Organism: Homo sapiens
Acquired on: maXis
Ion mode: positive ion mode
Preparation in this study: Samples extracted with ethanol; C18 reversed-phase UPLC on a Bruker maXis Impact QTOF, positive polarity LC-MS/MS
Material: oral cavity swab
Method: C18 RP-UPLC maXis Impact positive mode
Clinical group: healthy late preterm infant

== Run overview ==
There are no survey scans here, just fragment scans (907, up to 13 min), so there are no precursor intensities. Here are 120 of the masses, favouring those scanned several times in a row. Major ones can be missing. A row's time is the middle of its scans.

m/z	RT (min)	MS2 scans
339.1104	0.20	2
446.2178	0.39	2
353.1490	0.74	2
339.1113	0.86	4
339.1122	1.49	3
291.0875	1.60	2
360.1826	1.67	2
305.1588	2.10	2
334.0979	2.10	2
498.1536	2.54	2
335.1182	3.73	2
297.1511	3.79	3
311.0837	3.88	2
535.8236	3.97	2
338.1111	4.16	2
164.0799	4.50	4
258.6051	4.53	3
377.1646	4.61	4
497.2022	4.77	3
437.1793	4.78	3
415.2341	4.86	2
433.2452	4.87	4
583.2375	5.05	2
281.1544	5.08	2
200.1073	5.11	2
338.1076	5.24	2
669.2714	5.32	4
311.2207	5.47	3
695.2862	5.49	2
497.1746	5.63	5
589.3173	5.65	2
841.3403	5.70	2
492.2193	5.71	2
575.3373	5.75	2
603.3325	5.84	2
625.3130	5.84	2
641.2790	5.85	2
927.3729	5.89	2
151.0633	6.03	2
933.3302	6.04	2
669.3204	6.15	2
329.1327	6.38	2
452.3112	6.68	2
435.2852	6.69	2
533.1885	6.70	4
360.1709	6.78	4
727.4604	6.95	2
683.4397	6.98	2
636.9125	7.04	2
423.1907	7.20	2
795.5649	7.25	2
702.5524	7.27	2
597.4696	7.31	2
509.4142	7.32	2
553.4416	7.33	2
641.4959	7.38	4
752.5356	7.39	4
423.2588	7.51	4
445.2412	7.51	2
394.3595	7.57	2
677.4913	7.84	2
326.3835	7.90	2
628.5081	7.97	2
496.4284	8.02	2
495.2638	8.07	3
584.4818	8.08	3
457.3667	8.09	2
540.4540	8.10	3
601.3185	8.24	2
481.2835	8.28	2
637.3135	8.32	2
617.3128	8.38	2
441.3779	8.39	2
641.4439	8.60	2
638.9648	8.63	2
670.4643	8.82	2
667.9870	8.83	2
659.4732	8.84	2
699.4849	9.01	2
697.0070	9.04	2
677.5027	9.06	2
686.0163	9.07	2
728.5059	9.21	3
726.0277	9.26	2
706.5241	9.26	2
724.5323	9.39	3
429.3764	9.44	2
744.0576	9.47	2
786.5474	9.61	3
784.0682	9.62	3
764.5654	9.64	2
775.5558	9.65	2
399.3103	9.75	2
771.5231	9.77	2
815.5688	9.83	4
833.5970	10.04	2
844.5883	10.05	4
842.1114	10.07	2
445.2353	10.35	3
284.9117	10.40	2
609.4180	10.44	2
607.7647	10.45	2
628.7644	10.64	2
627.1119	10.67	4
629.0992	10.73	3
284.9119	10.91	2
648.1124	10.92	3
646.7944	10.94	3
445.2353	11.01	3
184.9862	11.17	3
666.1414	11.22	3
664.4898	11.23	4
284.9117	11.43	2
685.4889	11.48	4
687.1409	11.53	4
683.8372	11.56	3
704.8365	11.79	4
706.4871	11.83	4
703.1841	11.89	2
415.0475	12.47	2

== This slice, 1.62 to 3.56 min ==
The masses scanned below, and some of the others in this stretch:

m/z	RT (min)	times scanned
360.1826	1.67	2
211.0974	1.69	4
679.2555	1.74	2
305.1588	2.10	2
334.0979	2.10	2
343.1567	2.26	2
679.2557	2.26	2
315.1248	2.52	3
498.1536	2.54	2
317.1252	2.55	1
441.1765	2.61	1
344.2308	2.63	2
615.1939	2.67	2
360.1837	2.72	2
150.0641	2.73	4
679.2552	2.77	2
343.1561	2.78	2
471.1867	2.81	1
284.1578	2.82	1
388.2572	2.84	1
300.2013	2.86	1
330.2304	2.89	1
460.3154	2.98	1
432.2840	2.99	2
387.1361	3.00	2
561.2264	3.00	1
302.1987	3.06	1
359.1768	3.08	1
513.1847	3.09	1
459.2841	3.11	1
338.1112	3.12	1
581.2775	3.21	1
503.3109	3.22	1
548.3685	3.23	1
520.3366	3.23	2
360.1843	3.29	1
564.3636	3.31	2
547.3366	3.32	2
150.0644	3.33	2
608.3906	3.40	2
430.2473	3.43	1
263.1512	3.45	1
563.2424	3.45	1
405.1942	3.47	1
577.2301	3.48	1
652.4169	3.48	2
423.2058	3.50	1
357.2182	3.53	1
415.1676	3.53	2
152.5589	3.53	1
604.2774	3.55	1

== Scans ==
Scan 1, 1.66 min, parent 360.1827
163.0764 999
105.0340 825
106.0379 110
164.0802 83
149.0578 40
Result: [M+NH4]+ of C20H22O5; best candidate, uncertain: Di(propylene glycol) dibenzoate, CC(COCC(C)OC(=O)c1ccccc1)OC(=O)c1ccccc1. (p = 0.63). Likely class: Benzene and substituted derivatives.
Chance of each structure for C20H22O5 [M+NH4]+:
  63% Di(propylene glycol) dibenzoate, CC(COCC(C)OC(=O)c1ccccc1)OC(=O)c1ccccc1
  14% 2-(2-benzoyloxypropoxy)propyl benzoate, CC(COC(=O)c1ccccc1)OCC(C)OC(=O)c1ccccc1
  6% 2-(1-benzoyloxypropan-2-yloxy)propyl benzoate, CC(COC(=O)c1ccccc1)OC(C)COC(=O)c1ccccc1
  4% 3-(3-benzoyloxypropoxy)propyl benzoate, O=C(OCCCOCCCOC(=O)c1ccccc1)c1ccccc1
  13% none of these
Peaks:
  105.0340: C7H5O+
  163.0764: C10H11O2+ (loss of C10H15NO3)

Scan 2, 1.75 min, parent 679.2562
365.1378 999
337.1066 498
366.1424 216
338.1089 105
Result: Tentative formulas, best first: C33H43O15+ 0.23; C40H39O10+ 0.10; C28H43N2O17+ 0.09.

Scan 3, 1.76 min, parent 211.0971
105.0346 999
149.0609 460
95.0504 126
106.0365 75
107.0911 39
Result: [M+H]+ of C11H14O4, probably 2-(2-Hydroxyethoxy)ethyl benzoate, O=C(OCCOCCO)c1ccccc1. (p = 0.75). Likely class: Benzene and substituted derivatives.
Chance of each structure for C11H14O4 [M+H]+:
  75% 2-(2-Hydroxyethoxy)ethyl benzoate, O=C(OCCOCCO)c1ccccc1
  25% none of these
Peaks:
  95.0504: C6H7O+ (loss of C5H8O3)
  105.0346: C7H5O+ benzoyl
  149.0609: C9H9O2+ (piece *CCOC(=O)c1ccccc1)

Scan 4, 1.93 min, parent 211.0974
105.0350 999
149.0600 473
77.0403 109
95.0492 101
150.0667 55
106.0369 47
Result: [M+H]+ of C11H14O4, probably 2-(2-Hydroxyethoxy)ethyl benzoate, O=C(OCCOCCO)c1ccccc1. (p = 0.75). Likely class: Benzene and substituted derivatives.
Chance of each structure for C11H14O4 [M+H]+:
  75% 2-(2-Hydroxyethoxy)ethyl benzoate, O=C(OCCOCCO)c1ccccc1
  25% none of these
Peaks:
  77.0403: C6H5+ phenyl
  95.0492: C6H7O+ (loss of C5H8O3)
  105.0350: C7H5O+ benzoyl
  149.0600: C9H9O2+ (piece *CCOC(=O)c1ccccc1)

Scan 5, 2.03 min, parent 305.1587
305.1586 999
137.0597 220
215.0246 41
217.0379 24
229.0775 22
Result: [M+Na]+ of C12H26O7, probably Hexaethylene glycol, OCCOCCOCCOCCOCCOCCO. Another ion of the same compound would help confirm this. (p = 0.79).
Peaks:
  137.0597: C8H9O2+
  305.1586: C12H26NaO7+ (precursor)

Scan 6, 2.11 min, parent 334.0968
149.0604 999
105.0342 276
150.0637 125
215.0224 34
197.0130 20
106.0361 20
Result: No annotation.

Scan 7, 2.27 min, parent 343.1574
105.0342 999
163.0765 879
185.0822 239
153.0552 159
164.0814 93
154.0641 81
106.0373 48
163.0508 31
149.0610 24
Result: [M+H]+ of C20H22O5; probably Di(propylene glycol) dibenzoate, CC(COCC(C)OC(=O)c1ccccc1)OC(=O)c1ccccc1 or a near isomer. (p = 0.74).
Chance of each structure for C20H22O5 [M+H]+:
  41% Di(propylene glycol) dibenzoate, CC(COCC(C)OC(=O)c1ccccc1)OC(=O)c1ccccc1
  19% 2-(2-benzoyloxypropoxy)propyl benzoate, CC(COC(=O)c1ccccc1)OCC(C)OC(=O)c1ccccc1
  9% 3-(3-benzoyloxypropoxy)propyl benzoate, O=C(OCCCOCCCOC(=O)c1ccccc1)c1ccccc1
  7% 2-(1-benzoyloxypropan-2-yloxy)propyl benzoate, CC(COC(=O)c1ccccc1)OC(C)COC(=O)c1ccccc1
  24% none of these
Peaks:
  105.0342: C7H5O+
  153.0552: C8H9O3+ (loss of C12H14O2)
  163.0765: C10H11O2+ (loss of C10H12O3)
  185.0822: C9H13O4+ (loss of C11H10O)

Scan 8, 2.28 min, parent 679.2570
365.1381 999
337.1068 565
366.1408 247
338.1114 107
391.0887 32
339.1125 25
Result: Tentative formulas, best first: C31H44NaO15+ 0.09.

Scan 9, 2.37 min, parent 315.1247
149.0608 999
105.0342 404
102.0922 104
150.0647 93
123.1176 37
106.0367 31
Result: [M+H]+ of C18H18O5; probably Diethylene glycol dibenzoate, O=C(OCCOCCOC(=O)c1ccccc1)c1ccccc1 or a near isomer. (p = 0.89).
Chance of each structure for C18H18O5 [M+H]+:
  48% Diethylene glycol dibenzoate, O=C(OCCOCCOC(=O)c1ccccc1)c1ccccc1
  52% none of these
Peaks:
  105.0342: C7H5O+
  149.0608: C9H9O2+ (loss of C9H10O3)

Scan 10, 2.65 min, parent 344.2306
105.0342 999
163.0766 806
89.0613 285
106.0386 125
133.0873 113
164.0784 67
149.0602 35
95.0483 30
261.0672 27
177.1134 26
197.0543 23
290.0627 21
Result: [M+NH4]+ of C14H30O8, probably heptaethylene glycol, OCCOCCOCCOCCOCCOCCOCCO. (p = 0.87). Likely class: Organooxygen compounds.
Chance of each structure for C14H30O8 [M+NH4]+:
  87% heptaethylene glycol, OCCOCCOCCOCCOCCOCCOCCO
  13% none of these
Peaks:
  89.0613: C4H9O2+ (piece *CCOCCO)
  105.0342: C7H5O+
  133.0873: C6H13O3+ (piece *CCOCCOCCO)
  163.0766: C10H11O2+

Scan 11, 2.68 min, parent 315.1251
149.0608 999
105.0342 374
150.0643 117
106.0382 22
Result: [M+H]+ of C18H18O5; probably Diethylene glycol dibenzoate, O=C(OCCOCCOC(=O)c1ccccc1)c1ccccc1 or a near isomer. (p = 0.89).
Chance of each structure for C18H18O5 [M+H]+:
  48% Diethylene glycol dibenzoate, O=C(OCCOCCOC(=O)c1ccccc1)c1ccccc1
  52% none of these
Peaks:
  105.0342: C7H5O+
  149.0608: C9H9O2+ (loss of C9H10O3)

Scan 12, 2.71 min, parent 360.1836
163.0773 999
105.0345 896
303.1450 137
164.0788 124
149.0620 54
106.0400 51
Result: [M+NH4]+ of C20H22O5; best candidate, uncertain: Di(propylene glycol) dibenzoate, CC(COCC(C)OC(=O)c1ccccc1)OC(=O)c1ccccc1. (p = 0.63). Likely class: Benzene and substituted derivatives.
Chance of each structure for C20H22O5 [M+NH4]+:
  63% Di(propylene glycol) dibenzoate, CC(COCC(C)OC(=O)c1ccccc1)OC(=O)c1ccccc1
  14% 2-(2-benzoyloxypropoxy)propyl benzoate, CC(COC(=O)c1ccccc1)OCC(C)OC(=O)c1ccccc1
  6% 2-(1-benzoyloxypropan-2-yloxy)propyl benzoate, CC(COC(=O)c1ccccc1)OC(C)COC(=O)c1ccccc1
  4% 3-(3-benzoyloxypropoxy)propyl benzoate, O=C(OCCCOCCCOC(=O)c1ccccc1)c1ccccc1
  13% none of these
Peaks:
  105.0345: C7H5O+
  163.0773: C10H11O2+ (loss of C10H15NO3)

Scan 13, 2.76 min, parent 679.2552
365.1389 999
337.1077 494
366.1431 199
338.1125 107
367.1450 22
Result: Tentative formulas, best first: C40H39O10+ 0.16.

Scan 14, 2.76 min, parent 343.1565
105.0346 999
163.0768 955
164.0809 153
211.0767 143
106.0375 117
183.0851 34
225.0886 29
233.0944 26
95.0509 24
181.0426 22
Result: [M+H]+ of C20H22O5; best candidate, uncertain: Di(propylene glycol) dibenzoate, CC(COCC(C)OC(=O)c1ccccc1)OC(=O)c1ccccc1. (p = 0.60). Likely class: Benzene and substituted derivatives.
Chance of each structure for C20H22O5 [M+H]+:
  60% Di(propylene glycol) dibenzoate, CC(COCC(C)OC(=O)c1ccccc1)OC(=O)c1ccccc1
  11% 2-(2-benzoyloxypropoxy)propyl benzoate, CC(COC(=O)c1ccccc1)OCC(C)OC(=O)c1ccccc1
  10% 3-(3-benzoyloxypropoxy)propyl benzoate, O=C(OCCCOCCCOC(=O)c1ccccc1)c1ccccc1
  9% 2-(1-benzoyloxypropan-2-yloxy)propyl benzoate, CC(COC(=O)c1ccccc1)OC(C)COC(=O)c1ccccc1
  10% none of these
Peaks:
  105.0346: C7H5O+
  163.0768: C10H11O2+ (loss of C10H12O3)
  211.0767: C14H11O2+ (loss of C6H12O3)

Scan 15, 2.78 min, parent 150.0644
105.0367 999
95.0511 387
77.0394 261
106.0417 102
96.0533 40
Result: Tentative composition C7H8N3O+. This scan alone may not settle the call. Much of the strong signal is not assigned to this ion.

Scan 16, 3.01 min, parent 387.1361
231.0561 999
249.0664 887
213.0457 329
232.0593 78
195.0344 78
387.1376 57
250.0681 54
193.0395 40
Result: Likely metal adduct ion. (p = 0.60)

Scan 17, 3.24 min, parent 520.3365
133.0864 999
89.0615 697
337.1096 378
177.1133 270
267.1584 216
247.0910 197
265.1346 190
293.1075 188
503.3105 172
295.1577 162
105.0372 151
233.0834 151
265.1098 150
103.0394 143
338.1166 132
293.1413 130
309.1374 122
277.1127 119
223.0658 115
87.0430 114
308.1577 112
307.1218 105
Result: [M+NH4]+ of C22H46O12, probably undecaethylene glycol, OCCOCCOCCOCCOCCOCCOCCOCCOCCOCCOCCO. (p = 0.76).
Chance of each structure for C22H46O12 [M+NH4]+:
  76% undecaethylene glycol, OCCOCCOCCOCCOCCOCCOCCOCCOCCOCCOCCO
  24% none of these
Peaks:
  87.0430: C4H7O2+
  89.0615: C4H9O2+ (piece *CCOCCO)
  103.0394: C4H7O3+
  133.0864: C6H13O3+ (piece *CCOCCOCCO)
  177.1133: C8H17O4+ (piece *CCOCCOCCOCCO)
  233.0834: C13H13O4+
  265.1098: C14H17O5+
  267.1584: C15H23O4+
  503.3105: C22H47O12+ (loss of NH3)

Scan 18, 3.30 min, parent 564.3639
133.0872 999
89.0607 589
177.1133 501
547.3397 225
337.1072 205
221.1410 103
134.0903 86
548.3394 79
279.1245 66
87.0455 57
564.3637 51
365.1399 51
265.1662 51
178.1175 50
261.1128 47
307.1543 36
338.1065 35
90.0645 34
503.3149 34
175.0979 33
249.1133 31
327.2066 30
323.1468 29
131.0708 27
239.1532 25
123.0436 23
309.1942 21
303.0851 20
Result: Tentatively dodecaethylene glycol, OCCOCCOCCOCCOCCOCCOCCOCCOCCOCCOCCOCCO or a related isomer (C24H50O13, [M+NH4]+). This scan alone may not settle the call. (p = 0.62).
Chance of each structure for C24H50O13 [M+NH4]+:
  42% dodecaethylene glycol, OCCOCCOCCOCCOCCOCCOCCOCCOCCOCCOCCOCCO
  58% none of these
Peaks:
  87.0455: C4H7O2+
  89.0607: C4H9O2+
  133.0872: C6H13O3+
  177.1133: C8H17O4+
  261.1128: C15H17O4+
  265.1662: C12H25O6+
  279.1245: C15H19O5+
  547.3397: C24H51O13+ (loss of NH3)
  564.3637: C24H54NO13+ (precursor)

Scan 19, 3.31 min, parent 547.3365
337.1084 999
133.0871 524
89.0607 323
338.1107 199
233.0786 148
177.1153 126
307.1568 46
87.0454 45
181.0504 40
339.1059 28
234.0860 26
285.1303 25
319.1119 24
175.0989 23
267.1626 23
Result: Elutes with scan 18, and the two masses fit one molecule, C24H50O13, as [M+NH4]+ there and [M+H]+ here. So this ion is probably C24H51O13+.

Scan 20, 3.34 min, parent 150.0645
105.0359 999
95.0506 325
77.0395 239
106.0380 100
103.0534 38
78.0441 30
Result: Tentative composition C7H8N3O+. This scan alone may not settle the call. Much of the strong signal is not assigned to this ion.

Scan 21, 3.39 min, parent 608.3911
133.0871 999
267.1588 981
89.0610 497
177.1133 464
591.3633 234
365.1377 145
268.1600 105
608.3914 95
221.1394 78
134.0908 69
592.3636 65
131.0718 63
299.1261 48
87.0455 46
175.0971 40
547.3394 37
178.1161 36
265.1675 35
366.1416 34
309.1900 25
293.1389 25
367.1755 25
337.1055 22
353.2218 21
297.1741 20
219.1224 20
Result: [M+NH4]+ of C26H54O14, probably HO-PEG13-OH, OCCOCCOCCOCCOCCOCCOCCOCCOCCOCCOCCOCCOCCO. (p = 0.72). Likely class: Organooxygen compounds.
Chance of each structure for C26H54O14 [M+NH4]+:
  72% HO-PEG13-OH, OCCOCCOCCOCCOCCOCCOCCOCCOCCOCCOCCOCCOCCO
  28% none of these
Peaks:
  87.0455: C4H7O2+
  89.0610: C4H9O2+ (piece *CCOCCO)
  131.0718: C6H11O3+
  133.0871: C6H13O3+ (piece *CCOCCOCCO)
  175.0971: C8H15O4+
  177.1133: C8H17O4+ (piece *CCOCCOCCOCCO)
  221.1394: C10H21O5+ (piece *CCOCCOCCOCCOCCO)
  267.1588: C15H23O4+
  299.1261: C18H19O4+
  591.3633: C26H55O14+ (loss of NH3)
  608.3914: C26H58NO14+ (precursor)

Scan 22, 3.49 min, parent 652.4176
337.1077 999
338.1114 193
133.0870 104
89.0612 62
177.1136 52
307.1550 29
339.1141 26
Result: Tentative composition C28H62NO15+.

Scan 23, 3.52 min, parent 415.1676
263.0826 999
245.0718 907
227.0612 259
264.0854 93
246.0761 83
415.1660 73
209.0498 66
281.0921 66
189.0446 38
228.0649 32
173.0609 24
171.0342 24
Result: Tentative formulas, best first: C22H27N2O4S+ 0.25.

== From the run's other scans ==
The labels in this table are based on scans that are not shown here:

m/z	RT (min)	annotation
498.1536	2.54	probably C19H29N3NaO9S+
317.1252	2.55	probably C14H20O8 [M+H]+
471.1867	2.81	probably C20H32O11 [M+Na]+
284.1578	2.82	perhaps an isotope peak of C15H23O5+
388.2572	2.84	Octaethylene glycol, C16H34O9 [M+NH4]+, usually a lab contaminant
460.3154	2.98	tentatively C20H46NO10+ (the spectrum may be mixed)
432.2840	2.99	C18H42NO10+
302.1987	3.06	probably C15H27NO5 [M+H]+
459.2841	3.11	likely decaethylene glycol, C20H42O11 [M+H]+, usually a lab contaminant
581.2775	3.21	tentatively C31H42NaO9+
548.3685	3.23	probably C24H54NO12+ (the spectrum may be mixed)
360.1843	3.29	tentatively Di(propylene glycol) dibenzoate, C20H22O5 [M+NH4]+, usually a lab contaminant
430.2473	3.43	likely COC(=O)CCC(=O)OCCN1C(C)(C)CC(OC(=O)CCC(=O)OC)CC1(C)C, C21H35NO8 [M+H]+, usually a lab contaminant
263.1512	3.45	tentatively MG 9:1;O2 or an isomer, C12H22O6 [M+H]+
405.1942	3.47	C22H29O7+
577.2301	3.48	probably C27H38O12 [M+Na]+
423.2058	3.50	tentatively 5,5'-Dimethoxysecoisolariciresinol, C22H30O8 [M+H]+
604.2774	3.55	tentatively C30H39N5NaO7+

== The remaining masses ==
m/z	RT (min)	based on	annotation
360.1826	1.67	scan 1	tentatively Di(propylene glycol) dibenzoate, C20H22O5 [M+NH4]+, usually a lab contaminant
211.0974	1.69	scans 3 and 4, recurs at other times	likely 2-(2-Hydroxyethoxy)ethyl benzoate, C11H14O4 [M+H]+, usually a lab contaminant (perhaps background, or a peak's tail)
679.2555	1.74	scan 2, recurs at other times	not assigned (perhaps background, or a peak's tail)
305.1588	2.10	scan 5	likely Hexaethylene glycol, C12H26O7 [M+Na]+, usually a lab contaminant
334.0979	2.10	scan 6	not assigned
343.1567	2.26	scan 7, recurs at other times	likely Di(propylene glycol) dibenzoate or an isomer, C20H22O5 [M+H]+, usually a lab contaminant (perhaps background, or a peak's tail)
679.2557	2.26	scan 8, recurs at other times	not assigned (perhaps background, or a peak's tail)
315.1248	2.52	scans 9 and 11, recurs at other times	likely Diethylene glycol dibenzoate or an isomer, C18H18O5 [M+H]+, usually a lab contaminant (perhaps background, or a peak's tail)
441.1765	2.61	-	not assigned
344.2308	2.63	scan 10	likely heptaethylene glycol, C14H30O8 [M+NH4]+, usually a lab contaminant
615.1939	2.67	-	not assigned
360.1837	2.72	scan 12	tentatively Di(propylene glycol) dibenzoate, C20H22O5 [M+NH4]+, usually a lab contaminant
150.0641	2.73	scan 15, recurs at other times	tentatively C7H8N3O+ (the spectrum may be mixed) (perhaps background, or a peak's tail)
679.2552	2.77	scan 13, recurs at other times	not assigned (perhaps background, or a peak's tail)
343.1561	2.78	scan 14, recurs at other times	tentatively Di(propylene glycol) dibenzoate, C20H22O5 [M+H]+, usually a lab contaminant (perhaps background, or a peak's tail)
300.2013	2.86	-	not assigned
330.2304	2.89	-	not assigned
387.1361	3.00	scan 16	probably a metal adduct ion
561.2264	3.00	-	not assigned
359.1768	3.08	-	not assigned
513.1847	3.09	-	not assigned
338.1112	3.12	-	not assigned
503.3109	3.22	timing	probably [M+H]+ of the molecule that gives 520.3366 (likely undecaethylene glycol), usually a lab contaminant
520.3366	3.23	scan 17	likely undecaethylene glycol, C22H46O12 [M+NH4]+, usually a lab contaminant
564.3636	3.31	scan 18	tentatively dodecaethylene glycol or an isomer, C24H50O13 [M+NH4]+, usually a lab contaminant
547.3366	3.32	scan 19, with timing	probably [M+H]+ of the molecule that gives 564.3636 (tentatively dodecaethylene glycol or an isomer), usually a lab contaminant
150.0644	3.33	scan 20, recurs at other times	tentatively C7H8N3O+ (the spectrum may be mixed) (perhaps background, or a peak's tail)
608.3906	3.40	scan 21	likely HO-PEG13-OH, C26H54O14 [M+NH4]+, usually a lab contaminant
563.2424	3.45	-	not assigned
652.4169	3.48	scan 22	tentatively C28H62NO15+
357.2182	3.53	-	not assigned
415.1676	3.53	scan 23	not assigned
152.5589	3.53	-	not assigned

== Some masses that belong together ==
- At 3.23 min, 2 masses probably come from one molecule, likely undecaethylene glycol (C22H46O12), usually a lab contaminant: 520.3366 [M+NH4]+ and 503.3109 [M+H]+.
- At 3.31 min, 2 masses probably come from one molecule, tentatively dodecaethylene glycol or an isomer (C24H50O13), usually a lab contaminant: 564.3636 [M+NH4]+ and 547.3366 [M+H]+.